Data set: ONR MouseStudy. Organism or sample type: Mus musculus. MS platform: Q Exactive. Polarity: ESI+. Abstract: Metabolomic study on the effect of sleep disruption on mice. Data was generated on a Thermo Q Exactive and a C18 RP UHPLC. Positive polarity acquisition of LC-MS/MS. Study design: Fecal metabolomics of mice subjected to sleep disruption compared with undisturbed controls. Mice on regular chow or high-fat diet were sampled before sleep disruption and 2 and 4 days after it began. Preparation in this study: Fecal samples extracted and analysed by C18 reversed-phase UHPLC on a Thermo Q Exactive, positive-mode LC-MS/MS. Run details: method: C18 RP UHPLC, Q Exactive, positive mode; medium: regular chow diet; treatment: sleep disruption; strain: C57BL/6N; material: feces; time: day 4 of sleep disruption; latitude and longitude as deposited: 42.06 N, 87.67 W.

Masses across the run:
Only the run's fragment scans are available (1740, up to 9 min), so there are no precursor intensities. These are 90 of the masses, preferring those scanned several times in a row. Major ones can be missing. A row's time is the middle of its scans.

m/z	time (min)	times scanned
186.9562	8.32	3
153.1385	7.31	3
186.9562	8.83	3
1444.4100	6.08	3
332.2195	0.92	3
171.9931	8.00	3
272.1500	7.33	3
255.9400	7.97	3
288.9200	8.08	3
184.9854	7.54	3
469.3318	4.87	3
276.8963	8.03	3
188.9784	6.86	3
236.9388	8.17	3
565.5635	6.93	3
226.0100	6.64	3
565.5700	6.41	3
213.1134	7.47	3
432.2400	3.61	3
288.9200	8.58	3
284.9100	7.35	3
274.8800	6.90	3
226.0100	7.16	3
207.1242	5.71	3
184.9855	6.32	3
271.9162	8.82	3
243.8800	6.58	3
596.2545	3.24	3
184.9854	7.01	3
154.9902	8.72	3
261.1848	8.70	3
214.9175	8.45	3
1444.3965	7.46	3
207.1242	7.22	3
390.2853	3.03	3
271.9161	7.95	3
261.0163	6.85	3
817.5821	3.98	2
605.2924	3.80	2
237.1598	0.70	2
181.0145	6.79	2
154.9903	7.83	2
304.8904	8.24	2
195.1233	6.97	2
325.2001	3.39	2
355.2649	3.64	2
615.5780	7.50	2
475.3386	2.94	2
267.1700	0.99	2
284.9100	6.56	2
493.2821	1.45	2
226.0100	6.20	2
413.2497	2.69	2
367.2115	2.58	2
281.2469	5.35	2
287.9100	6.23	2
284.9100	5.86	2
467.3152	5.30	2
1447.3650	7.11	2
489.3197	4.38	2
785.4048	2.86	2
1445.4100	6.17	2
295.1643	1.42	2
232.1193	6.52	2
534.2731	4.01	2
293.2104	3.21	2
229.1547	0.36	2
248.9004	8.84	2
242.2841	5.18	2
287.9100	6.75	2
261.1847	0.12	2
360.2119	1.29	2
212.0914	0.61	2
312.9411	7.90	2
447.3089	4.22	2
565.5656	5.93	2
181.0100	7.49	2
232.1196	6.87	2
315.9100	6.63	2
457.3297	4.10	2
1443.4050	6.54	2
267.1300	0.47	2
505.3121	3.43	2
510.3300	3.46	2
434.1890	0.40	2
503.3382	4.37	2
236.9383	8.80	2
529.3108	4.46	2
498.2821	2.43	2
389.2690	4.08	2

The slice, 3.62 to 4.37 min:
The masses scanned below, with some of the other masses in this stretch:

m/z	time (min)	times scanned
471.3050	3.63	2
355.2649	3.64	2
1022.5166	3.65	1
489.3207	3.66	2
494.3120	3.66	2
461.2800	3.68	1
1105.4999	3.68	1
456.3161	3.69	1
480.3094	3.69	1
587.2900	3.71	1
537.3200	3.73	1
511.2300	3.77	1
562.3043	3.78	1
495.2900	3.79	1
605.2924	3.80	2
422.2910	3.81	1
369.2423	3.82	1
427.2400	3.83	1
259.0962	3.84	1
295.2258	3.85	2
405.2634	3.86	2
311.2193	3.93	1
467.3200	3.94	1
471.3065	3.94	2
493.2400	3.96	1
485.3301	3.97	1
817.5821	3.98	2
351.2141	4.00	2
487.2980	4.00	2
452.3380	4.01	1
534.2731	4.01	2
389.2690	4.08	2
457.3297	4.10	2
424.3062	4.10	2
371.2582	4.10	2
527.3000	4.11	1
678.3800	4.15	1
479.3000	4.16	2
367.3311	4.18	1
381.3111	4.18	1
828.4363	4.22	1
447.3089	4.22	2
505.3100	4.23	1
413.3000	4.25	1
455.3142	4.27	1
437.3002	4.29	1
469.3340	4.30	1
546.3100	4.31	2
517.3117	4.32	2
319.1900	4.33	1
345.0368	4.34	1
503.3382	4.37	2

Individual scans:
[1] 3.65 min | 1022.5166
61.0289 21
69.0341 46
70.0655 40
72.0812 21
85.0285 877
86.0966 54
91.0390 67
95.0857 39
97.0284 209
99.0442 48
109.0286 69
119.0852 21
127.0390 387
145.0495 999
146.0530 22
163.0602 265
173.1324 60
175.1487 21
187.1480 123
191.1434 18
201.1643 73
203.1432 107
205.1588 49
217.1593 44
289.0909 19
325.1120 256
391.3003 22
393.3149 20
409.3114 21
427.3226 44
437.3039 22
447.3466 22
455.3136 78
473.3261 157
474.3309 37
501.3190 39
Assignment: Likely formula C48H76O22 ([M+NH4]+, ion C48H80NO22+).
Peak formulas, by exact mass:
69.0341 = C4H5O+
85.0285 = C4H5O2+
91.0390 = C3H7O3+
97.0284 = C5H5O2+
99.0442 = C5H7O2+
109.0286 = C6H5O2+
127.0390 = C6H7O3+
145.0495 = C6H9O4+
163.0602 = C6H11O5+
173.1324 = C13H17+
187.1480 = C14H19+
201.1643 = C15H21+
203.1432 = C14H19O+
205.1588 = C14H21O+
217.1593 = C15H21O+
325.1120 = C12H21O10+
427.3226 = C28H43O3+
455.3136 = C29H43O4+
473.3261 = C29H45O5+

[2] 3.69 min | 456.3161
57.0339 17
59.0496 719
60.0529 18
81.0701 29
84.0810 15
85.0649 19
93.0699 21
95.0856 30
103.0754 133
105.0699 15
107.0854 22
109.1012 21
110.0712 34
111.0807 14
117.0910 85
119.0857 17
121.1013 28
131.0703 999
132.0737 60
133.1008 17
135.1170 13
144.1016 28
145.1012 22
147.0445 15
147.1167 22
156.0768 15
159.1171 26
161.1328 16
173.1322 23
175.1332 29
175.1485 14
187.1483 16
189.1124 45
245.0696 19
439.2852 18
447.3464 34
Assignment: Likely formula C21H42O9 ([M+NH4]+, ion C21H46NO9+).
Peak formulas, by exact mass:
59.0496 = C3H7O+
103.0754 = C5H11O2+
117.0910 = C6H13O2+
131.0703 = C6H11O3+
189.1124 = C9H17O4+
Ranked candidates for C21H42O9 [M+NH4]+:
CC(O)COC(C)COC(C)COC(C)COC(C)COC(C)COC(C)C(=O)O (in silico) (12%)
none of these (88%)

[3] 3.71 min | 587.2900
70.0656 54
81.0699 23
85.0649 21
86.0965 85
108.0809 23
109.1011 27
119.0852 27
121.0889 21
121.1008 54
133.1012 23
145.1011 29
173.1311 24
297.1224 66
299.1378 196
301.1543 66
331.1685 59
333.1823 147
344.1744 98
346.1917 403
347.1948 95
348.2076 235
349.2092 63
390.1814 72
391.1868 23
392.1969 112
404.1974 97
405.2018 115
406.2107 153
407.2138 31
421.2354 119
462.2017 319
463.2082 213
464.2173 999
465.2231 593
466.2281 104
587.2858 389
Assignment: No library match. No formula scored well. By mass alone: 121.1008 C9H13+, 86.0965 C5H12N+, 70.0656 C4H8N+.

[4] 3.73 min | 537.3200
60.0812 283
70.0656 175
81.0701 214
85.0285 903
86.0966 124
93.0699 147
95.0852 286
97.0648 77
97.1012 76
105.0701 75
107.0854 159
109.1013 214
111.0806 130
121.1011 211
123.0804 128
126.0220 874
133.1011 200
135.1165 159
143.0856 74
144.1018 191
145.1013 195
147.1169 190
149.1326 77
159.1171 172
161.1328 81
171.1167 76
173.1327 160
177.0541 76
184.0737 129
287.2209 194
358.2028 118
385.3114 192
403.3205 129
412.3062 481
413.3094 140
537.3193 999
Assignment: Likely formula C25H48N2O8S ([M+H]+, ion C25H49N2O8S+).
Peak formulas, by exact mass:
60.0812 = C3H10N+
70.0656 = C4H8N+
81.0701 = C6H9+
85.0285 = C4H5O2+
86.0966 = C5H12N+
93.0699 = C7H9+
95.0852 = C7H11+
97.0648 = C6H9O+
97.1012 = C7H13+
105.0701 = C8H9+
107.0854 = C8H11+
109.1013 = C8H13+
111.0806 = C7H11O+
121.1011 = C9H13+
123.0804 = C8H11O+
126.0220 = C2H8NO3S+
133.1011 = C10H13+
135.1165 = C10H15+
143.0856 = C11H11+
144.1018 = C7H14NO2+
145.1013 = C11H13+
147.1169 = C11H15+
149.1326 = C11H17+
159.1171 = C12H15+
161.1328 = C12H17+
171.1167 = C13H15+
173.1327 = C13H17+
177.0541 = C10H9O3+
287.2209 = C16H31O4+
412.3062 = C23H42NO5+
537.3193 = precursor
Ranked candidates for C25H48N2O8S [M+H]+:
C[N+](C)(C)CC(CC(=O)[O-])OC(=O)CCCCCCCCCCCCCCC(=O)NCCS(=O)(=O)O (in silico) (21%)
none of these (79%)

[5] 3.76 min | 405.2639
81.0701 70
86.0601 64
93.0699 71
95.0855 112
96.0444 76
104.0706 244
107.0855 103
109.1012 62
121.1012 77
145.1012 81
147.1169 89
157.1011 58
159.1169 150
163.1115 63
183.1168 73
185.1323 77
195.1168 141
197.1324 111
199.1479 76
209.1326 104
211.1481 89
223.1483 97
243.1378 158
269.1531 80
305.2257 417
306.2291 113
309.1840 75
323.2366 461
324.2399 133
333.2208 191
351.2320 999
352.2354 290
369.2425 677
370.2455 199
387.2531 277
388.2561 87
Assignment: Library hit: 3a-7,12-diketo-cholanic-acid; C24H36O5; [M+H]+; CC(CCC(=O)O)C1CCC2C3C(=O)CC4CC(O)CCC4(C)C3CC(=O)C12C.
Peak formulas, by exact mass:
93.0699 = C7H9+
95.0855 = C7H11+
107.0855 = C8H11+
109.1012 = C8H13+
121.1012 = C9H13+
145.1012 = C11H13+
147.1169 = C11H15+
157.1011 = C12H13+
159.1169 = C12H15+
163.1115 = C11H15O+
183.1168 = C14H15+
185.1323 = C14H17+
195.1168 = C15H15+
197.1324 = C15H17+
199.1479 = C15H19+
209.1326 = C16H17+
211.1481 = C16H19+
243.1378 = C16H19O2+
305.2257 = C23H29+
309.1840 = C21H25O2+
323.2366 = C23H31O+
333.2208 = C24H29O+
351.2320 = C24H31O2+ loss of 3 H2O
369.2425 = C24H33O3+ loss of 2 H2O
387.2531 = C24H35O4+ loss of H2O

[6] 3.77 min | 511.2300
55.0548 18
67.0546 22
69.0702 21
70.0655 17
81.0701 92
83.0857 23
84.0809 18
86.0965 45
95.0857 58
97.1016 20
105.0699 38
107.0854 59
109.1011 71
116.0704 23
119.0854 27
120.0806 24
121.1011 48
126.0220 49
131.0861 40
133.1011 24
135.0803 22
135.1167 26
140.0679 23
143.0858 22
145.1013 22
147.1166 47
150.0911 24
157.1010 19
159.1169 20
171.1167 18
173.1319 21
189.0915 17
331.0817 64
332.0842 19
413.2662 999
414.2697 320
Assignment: Likely formula C24H40O8S ([M+Na]+, ion C24H40NaO8S+).
Peak formulas, by exact mass:
81.0701 = C6H9+
95.0857 = C7H11+
107.0854 = C8H11+
109.1011 = C8H13+
121.1011 = C9H13+
131.0861 = C10H11+
147.1166 = C11H15+
331.0817 = C12H20NaO7S+
413.2662 = C24H38NaO4+ loss of H2O4S

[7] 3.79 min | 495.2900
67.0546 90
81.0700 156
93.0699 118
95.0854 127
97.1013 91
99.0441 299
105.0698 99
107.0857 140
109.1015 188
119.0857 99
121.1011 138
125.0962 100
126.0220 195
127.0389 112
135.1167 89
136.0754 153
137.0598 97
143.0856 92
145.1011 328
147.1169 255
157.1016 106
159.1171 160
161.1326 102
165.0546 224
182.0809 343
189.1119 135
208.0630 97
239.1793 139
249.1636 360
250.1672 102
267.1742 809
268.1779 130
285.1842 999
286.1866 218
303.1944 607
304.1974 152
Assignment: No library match. Candidate ion formulas, none certain: C22H43N2O10+ 0.32. By mass alone: 161.1326 C12H17+, 159.1171 C12H15+, 157.1016 C12H13+, 147.1169 C11H15+, 145.1011 C11H13+, 143.0856 C11H11+, 135.1167 C10H15+, 125.0962 C8H13O+, 121.1011 C9H13+, 119.0857 C9H11+, 109.1015 C8H13+, 107.0857 C8H11+, 105.0698 C8H9+, 99.0441 C5H7O2+, 97.1013 C7H13+, 95.0854 C7H11+, 93.0699 C7H9+, 81.0700 C6H9+, 67.0546 C5H7+.

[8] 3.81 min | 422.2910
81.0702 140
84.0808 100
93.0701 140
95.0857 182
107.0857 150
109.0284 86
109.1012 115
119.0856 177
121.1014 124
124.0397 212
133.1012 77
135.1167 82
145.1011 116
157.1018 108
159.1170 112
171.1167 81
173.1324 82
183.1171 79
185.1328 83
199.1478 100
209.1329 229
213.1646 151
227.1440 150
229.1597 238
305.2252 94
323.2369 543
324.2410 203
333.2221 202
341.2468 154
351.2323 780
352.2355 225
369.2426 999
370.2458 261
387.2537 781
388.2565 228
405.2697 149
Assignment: Elutes with scan 5, and together they fit one molecule, C24H36O5, as [M+H]+ there and [M+NH4]+ here. That would make the ion C24H40NO5+.
Peak formulas, by exact mass:
81.0702 = C6H9+
93.0701 = C7H9+
95.0857 = C7H11+
107.0857 = C8H11+
109.0284 = C6H5O2+
109.1012 = C8H13+
119.0856 = C9H11+
121.1014 = C9H13+
133.1012 = C10H13+
135.1167 = C10H15+
145.1011 = C11H13+
157.1018 = C12H13+
159.1170 = C12H15+
171.1167 = C13H15+
173.1324 = C13H17+
183.1171 = C14H15+
185.1328 = C14H17+
199.1478 = C15H19+
209.1329 = C16H17+
213.1646 = C16H21+
227.1440 = C16H19O+
229.1597 = C16H21O+
305.2252 = C23H29+
323.2369 = C23H31O+
333.2221 = C24H29O+
341.2468 = C23H33O2+
351.2323 = C24H31O2+
369.2426 = C24H33O3+ loss of 2 H2O + NH3
387.2537 = C24H35O4+ loss of H2O + NH3

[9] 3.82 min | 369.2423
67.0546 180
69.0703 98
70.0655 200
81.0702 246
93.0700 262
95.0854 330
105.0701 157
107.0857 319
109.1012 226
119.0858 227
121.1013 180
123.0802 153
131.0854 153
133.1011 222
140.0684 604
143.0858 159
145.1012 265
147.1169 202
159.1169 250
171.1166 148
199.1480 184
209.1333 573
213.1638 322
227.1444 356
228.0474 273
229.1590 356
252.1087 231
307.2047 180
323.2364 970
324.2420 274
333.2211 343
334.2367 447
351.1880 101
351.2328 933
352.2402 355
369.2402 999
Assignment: Appears at about the same time as scan 5, and the two masses fit one molecule, C24H36O5, as [M+H]+ there and [M+H-2H2O]+ here. Going by this scan only: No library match. No formula scored well. Losses from the precursor: H2O to 351.2328, 2 H2O to 333.2211, CH2O2 to 323.2364. By mass alone: 171.1166 C13H15+, 159.1169 C12H15+, 147.1169 C11H15+, 145.1012 C11H13+, 143.0858 C11H11+, 133.1011 C10H13+, 131.0854 C10H11+, 121.1013 C9H13+, 119.0858 C9H11+, 109.1012 C8H13+, 107.0857 C8H11+, 105.0701 C8H9+, 95.0854 C7H11+, 93.0700 C7H9+, 81.0702 C6H9+, 70.0655 C4H8N+, 69.0703 C5H9+, 67.0546 C5H7+. Commonly read as 70.0655 (proline immonium), though other structures fit.

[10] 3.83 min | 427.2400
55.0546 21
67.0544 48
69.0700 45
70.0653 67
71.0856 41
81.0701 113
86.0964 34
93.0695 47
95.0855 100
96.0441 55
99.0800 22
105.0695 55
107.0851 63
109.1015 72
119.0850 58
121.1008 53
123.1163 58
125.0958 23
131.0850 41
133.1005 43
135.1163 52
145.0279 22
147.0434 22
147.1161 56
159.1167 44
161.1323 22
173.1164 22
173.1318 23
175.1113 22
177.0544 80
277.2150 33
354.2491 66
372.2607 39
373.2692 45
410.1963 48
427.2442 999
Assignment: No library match. No formula scored well. By mass alone: 173.1318 C13H17+, 161.1323 C12H17+, 159.1167 C12H15+, 147.1161 C11H15+, 135.1163 C10H15+, 133.1005 C10H13+, 131.0850 C10H11+, 123.1163 C9H15+, 121.1008 C9H13+, 119.0850 C9H11+, 109.1015 C8H13+, 107.0851 C8H11+, 105.0695 C8H9+, 95.0855 C7H11+, 93.0695 C7H9+, 86.0964 C5H12N+, 81.0701 C6H9+, 71.0856 C5H11+, 70.0653 C4H8N+, 69.0700 C5H9+, 67.0544 C5H7+, 55.0546 C4H7+. Commonly read as 86.0964 (leucine or isoleucine immonium), 70.0653 (proline immonium), though other structures fit.

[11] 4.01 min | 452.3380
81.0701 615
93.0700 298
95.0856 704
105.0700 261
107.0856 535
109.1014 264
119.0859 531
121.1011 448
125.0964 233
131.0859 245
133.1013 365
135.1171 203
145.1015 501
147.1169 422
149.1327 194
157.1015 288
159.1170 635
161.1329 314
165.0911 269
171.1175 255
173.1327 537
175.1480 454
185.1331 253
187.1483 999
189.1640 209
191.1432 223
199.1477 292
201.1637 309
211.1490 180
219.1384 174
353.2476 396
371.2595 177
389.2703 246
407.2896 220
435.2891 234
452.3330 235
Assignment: Composition C26H46NO5+; not identified further.
Peak formulas, by exact mass:
81.0701 = C6H9+
93.0700 = C7H9+
95.0856 = C7H11+
105.0700 = C8H9+
107.0856 = C8H11+
109.1014 = C8H13+
119.0859 = C9H11+
121.1011 = C9H13+
125.0964 = C8H13O+
131.0859 = C10H11+
133.1013 = C10H13+
135.1171 = C10H15+
145.1015 = C11H13+
147.1169 = C11H15+
149.1327 = C11H17+
157.1015 = C12H13+
159.1170 = C12H15+
161.1329 = C12H17+
165.0911 = C10H13O2+
171.1175 = C13H15+
173.1327 = C13H17+
175.1480 = C13H19+
185.1331 = C14H17+
187.1483 = C14H19+
189.1640 = C14H21+
191.1432 = C13H19O+
199.1477 = C15H19+
201.1637 = C15H21+
211.1490 = C16H19+
219.1384 = C14H19O2+
353.2476 = C24H33O2+
371.2595 = C24H35O3+
389.2703 = C24H37O4+
452.3330 = precursor

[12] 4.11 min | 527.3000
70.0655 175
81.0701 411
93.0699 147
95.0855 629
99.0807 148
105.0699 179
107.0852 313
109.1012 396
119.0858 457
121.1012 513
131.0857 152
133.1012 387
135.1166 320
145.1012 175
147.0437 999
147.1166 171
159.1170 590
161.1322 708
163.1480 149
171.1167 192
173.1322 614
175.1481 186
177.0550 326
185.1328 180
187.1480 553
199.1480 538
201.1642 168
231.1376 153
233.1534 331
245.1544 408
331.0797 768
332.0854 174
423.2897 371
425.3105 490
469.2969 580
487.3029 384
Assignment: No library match. No formula scored well. By mass alone: 173.1322 C13H17+, 171.1167 C13H15+, 163.1480 C12H19+, 161.1322 C12H17+, 159.1170 C12H15+, 147.1166 C11H15+, 145.1012 C11H13+, 135.1166 C10H15+, 133.1012 C10H13+, 131.0857 C10H11+, 121.1012 C9H13+, 119.0858 C9H11+, 109.1012 C8H13+, 107.0852 C8H11+, 105.0699 C8H9+, 99.0807 C6H11O+, 95.0855 C7H11+, 93.0699 C7H9+, 81.0701 C6H9+, 70.0655 C4H8N+. Commonly read as 70.0655 (proline immonium), though other structures fit.

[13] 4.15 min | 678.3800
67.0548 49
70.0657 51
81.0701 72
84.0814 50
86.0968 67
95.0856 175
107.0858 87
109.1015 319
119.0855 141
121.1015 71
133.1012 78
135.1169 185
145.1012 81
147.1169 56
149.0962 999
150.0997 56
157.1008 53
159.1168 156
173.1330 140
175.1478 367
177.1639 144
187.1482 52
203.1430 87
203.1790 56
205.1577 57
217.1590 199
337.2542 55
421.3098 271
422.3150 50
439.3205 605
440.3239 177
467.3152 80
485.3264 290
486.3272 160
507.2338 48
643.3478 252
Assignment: Likely formula C36H52O11 ([M+NH4]+, ion C36H56NO11+).
Peak formulas, by exact mass:
67.0548 = C5H7+
81.0701 = C6H9+
95.0856 = C7H11+
107.0858 = C8H11+
109.1015 = C8H13+
119.0855 = C9H11+
121.1015 = C9H13+
133.1012 = C10H13+
135.1169 = C10H15+
145.1012 = C11H13+
147.1169 = C11H15+
149.0962 = C10H13O+
157.1008 = C12H13+
159.1168 = C12H15+
173.1330 = C13H17+
175.1478 = C13H19+
177.1639 = C13H21+
187.1482 = C14H19+
203.1430 = C14H19O+
203.1790 = C15H23+
217.1590 = C15H21O+
337.2542 = C24H33O+
421.3098 = C29H41O2+
439.3205 = C29H43O3+
467.3152 = C30H43O4+
485.3264 = C30H45O5+
486.3272 = C22H48NO10+
643.3478 = C36H51O10+ loss of H2O + NH3

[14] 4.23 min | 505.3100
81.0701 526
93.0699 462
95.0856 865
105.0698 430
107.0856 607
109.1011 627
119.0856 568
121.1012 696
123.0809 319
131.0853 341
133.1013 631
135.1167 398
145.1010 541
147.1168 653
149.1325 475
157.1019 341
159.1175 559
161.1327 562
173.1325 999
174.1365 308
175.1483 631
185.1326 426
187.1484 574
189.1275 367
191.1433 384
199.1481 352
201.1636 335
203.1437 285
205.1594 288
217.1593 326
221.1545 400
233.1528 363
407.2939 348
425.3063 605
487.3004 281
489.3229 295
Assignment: Precursor ion composition C30H46ClO4+; no structure assigned.
Peak formulas, by exact mass:
81.0701 = C6H9+
93.0699 = C7H9+
95.0856 = C7H11+
105.0698 = C8H9+
107.0856 = C8H11+
109.1011 = C8H13+
119.0856 = C9H11+
121.1012 = C9H13+
123.0809 = C8H11O+
131.0853 = C10H11+
133.1013 = C10H13+
135.1167 = C10H15+
145.1010 = C11H13+
147.1168 = C11H15+
149.1325 = C11H17+
157.1019 = C12H13+
159.1175 = C12H15+
161.1327 = C12H17+
173.1325 = C13H17+
175.1483 = C13H19+
185.1326 = C14H17+
187.1484 = C14H19+
189.1275 = C13H17O+
191.1433 = C13H19O+
199.1481 = C15H19+
201.1636 = C15H21+
203.1437 = C14H19O+
205.1594 = C14H21O+
217.1593 = C15H21O+
221.1545 = C14H21O2+
233.1528 = C15H21O2+
425.3063 = C28H41O3+ loss of C2H5ClO

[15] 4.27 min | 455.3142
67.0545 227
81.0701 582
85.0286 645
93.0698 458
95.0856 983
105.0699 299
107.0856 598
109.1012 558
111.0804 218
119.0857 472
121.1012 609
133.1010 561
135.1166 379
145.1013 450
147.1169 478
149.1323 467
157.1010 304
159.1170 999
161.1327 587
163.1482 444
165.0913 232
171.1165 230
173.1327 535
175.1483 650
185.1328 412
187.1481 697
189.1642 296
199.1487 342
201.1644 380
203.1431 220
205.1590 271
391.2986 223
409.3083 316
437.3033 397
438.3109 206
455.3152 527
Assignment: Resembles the [M+H-H2O]+ spectrum of enoxolone (CC1(C(=O)O)CCC2(C)CCC3(C)C(=CC(=O)C4C5(C)CCC(O)C(C)(C)C5CCC43C)C2C1, m/z 453.3363); the precursor differs by +O -CH2. That gives C29H43O4+. Treat the relationship as a lead only.
Peak formulas, by exact mass:
67.0545 = C5H7+
81.0701 = C6H9+
93.0698 = C7H9+
95.0856 = C7H11+
105.0699 = C8H9+
107.0856 = C8H11+
109.1012 = C8H13+
111.0804 = C7H11O+
119.0857 = C9H11+
121.1012 = C9H13+
133.1010 = C10H13+
135.1166 = C10H15+
145.1013 = C11H13+
147.1169 = C11H15+
149.1323 = C11H17+
157.1010 = C12H13+
159.1170 = C12H15+
161.1327 = C12H17+
163.1482 = C12H19+
165.0913 = C10H13O2+
171.1165 = C13H15+
173.1327 = C13H17+
175.1483 = C13H19+
185.1328 = C14H17+
187.1481 = C14H19+
189.1642 = C14H21+
199.1487 = C15H19+
201.1644 = C15H21+
203.1431 = C14H19O+
409.3083 = C28H41O2+ loss of CH2O2
437.3033 = C29H41O3+ loss of H2O
455.3152 = precursor

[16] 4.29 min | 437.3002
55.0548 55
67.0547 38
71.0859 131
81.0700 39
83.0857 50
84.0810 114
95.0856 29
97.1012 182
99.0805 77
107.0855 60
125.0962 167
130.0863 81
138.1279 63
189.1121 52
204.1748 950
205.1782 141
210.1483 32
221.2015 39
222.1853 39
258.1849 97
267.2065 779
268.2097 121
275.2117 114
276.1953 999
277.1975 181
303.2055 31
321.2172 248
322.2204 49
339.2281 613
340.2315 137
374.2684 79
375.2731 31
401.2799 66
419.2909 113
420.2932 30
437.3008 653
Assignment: Tentative composition C24H41N2O5+.
Peak formulas, by exact mass:
55.0548 = C4H7+
71.0859 = C5H11+
83.0857 = C6H11+
84.0810 = C5H10N+
97.1012 = C7H13+
99.0805 = C6H11O+
107.0855 = C8H11+
125.0962 = C8H13O+
130.0863 = C6H12NO2+
138.1279 = C9H16N+
189.1121 = C9H17O4+
204.1748 = C14H22N+
258.1849 = C17H24NO+
267.2065 = C15H27N2O2+
275.2117 = C17H27N2O+
276.1953 = C17H26NO2+
321.2172 = C18H29N2O3+
339.2281 = C18H31N2O4+ loss of C6H10O
374.2684 = C23H36NO3+ loss of CH5NO2
401.2799 = C24H37N2O3+ loss of 2 H2O
419.2909 = C24H39N2O4+ loss of H2O
437.3008 = precursor

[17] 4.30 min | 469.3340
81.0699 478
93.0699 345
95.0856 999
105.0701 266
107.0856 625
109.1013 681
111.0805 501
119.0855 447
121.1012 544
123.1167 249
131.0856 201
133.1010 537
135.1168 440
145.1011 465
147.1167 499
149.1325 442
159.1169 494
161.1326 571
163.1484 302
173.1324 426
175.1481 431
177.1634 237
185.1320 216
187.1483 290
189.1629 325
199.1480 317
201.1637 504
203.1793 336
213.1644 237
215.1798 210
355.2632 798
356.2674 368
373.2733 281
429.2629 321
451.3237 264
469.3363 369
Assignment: Level 4: C27H49O4S+.
Peak formulas, by exact mass:
81.0699 = C6H9+
93.0699 = C7H9+
95.0856 = C7H11+
105.0701 = C8H9+
107.0856 = C8H11+
109.1013 = C8H13+
111.0805 = C7H11O+
119.0855 = C9H11+
121.1012 = C9H13+
123.1167 = C9H15+
131.0856 = C10H11+
133.1010 = C10H13+
135.1168 = C10H15+
145.1011 = C11H13+
147.1167 = C11H15+
149.1325 = C11H17+
159.1169 = C12H15+
161.1326 = C12H17+
163.1484 = C12H19+
173.1324 = C13H17+
175.1481 = C13H19+
177.1634 = C13H21+
185.1320 = C14H17+
187.1483 = C14H19+
189.1629 = C14H21+
199.1480 = C15H19+
201.1637 = C15H21+
203.1793 = C15H23+
213.1644 = C16H21+
215.1798 = C16H23+
355.2632 = C24H35O2+
373.2733 = C24H37O3+
451.3237 = C27H47O3S+ loss of H2O
469.3363 = precursor

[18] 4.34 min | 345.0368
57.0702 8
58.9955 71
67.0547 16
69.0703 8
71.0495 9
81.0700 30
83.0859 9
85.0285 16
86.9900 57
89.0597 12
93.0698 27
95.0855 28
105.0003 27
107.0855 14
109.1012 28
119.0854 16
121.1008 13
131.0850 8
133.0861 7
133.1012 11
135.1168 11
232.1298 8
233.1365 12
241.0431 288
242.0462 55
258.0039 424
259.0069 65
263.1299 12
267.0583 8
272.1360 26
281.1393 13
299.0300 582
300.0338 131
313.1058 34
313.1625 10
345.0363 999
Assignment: Likely formula C16H12N2O3S2 ([M+H]+, ion C16H13N2O3S2+).
Peak formulas, by exact mass:
58.9955 = C2H3S+
86.9900 = C3H3OS+
105.0003 = C3H5O2S+
241.0431 = C13H9N2OS+
258.0039 = C13H8NOS2+ loss of C3H5NO2
299.0300 = C15H11N2OS2+ loss of CH2O2
345.0363 = precursor
Ranked candidates for C16H12N2O3S2 [M+H]+:
O=C(O)C1CSC(C2=NC3=CC(C=c4cc(O)ccc4=C3)S2)=N1 (8%)
COc1ccc2c(ccc3nc(C4=NC(C(=O)O)CS4)sc32)c1 (in silico) (5%)
none of these (87%)

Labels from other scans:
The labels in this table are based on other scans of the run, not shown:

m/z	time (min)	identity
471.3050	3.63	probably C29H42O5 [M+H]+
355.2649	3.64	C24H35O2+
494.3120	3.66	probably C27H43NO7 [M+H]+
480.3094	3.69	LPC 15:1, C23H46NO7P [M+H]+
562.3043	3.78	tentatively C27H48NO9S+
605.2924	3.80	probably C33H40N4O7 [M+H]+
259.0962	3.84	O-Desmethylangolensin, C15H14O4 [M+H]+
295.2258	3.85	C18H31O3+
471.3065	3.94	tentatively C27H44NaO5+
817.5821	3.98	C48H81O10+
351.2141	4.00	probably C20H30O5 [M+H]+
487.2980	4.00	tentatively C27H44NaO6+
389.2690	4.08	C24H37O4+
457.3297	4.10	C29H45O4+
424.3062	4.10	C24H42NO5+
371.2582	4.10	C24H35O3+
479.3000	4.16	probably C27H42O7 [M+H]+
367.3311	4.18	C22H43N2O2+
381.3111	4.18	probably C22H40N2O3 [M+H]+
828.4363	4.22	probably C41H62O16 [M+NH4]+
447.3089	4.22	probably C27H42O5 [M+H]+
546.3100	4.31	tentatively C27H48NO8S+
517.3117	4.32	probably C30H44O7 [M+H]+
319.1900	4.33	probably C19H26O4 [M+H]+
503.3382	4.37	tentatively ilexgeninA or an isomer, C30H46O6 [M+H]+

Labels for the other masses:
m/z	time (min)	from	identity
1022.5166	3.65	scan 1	probably C48H76O22 [M+NH4]+
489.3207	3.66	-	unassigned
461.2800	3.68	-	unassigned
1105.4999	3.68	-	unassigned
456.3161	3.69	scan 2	probably C21H42O9 [M+NH4]+
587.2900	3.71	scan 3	unassigned
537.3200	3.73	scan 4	probably C25H48N2O8S [M+H]+
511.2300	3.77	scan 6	probably C24H40O8S [M+Na]+
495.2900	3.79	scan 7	unassigned
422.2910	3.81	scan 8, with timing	probably [M+NH4]+ of the molecule that gives 405.2634 (putatively 3a-7,12-diketo-cholanic-acid)
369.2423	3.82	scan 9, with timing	probably [M+H-2H2O]+ of the molecule that gives 405.2634 (putatively 3a-7,12-diketo-cholanic-acid)
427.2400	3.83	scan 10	unassigned
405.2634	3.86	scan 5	putatively 3a-7,12-diketo-cholanic-acid, C24H36O5 [M+H]+
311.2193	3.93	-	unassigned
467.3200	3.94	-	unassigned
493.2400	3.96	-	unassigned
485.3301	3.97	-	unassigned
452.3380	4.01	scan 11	C26H46NO5+
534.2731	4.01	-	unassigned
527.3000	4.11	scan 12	unassigned
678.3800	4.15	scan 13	probably C36H52O11 [M+NH4]+
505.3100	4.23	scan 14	C30H46ClO4+
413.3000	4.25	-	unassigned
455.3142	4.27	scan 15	C29H43O4+
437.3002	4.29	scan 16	tentatively C24H41N2O5+
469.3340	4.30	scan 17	C27H49O4S+
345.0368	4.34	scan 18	probably C16H12N2O3S2 [M+H]+

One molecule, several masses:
- At 3.86 min, 3 masses probably come from one molecule, putatively 3a-7,12-diketo-cholanic-acid (C24H36O5): 405.2634 [M+H]+, 422.2910 [M+NH4]+ and 369.2423 [M+H-2H2O]+.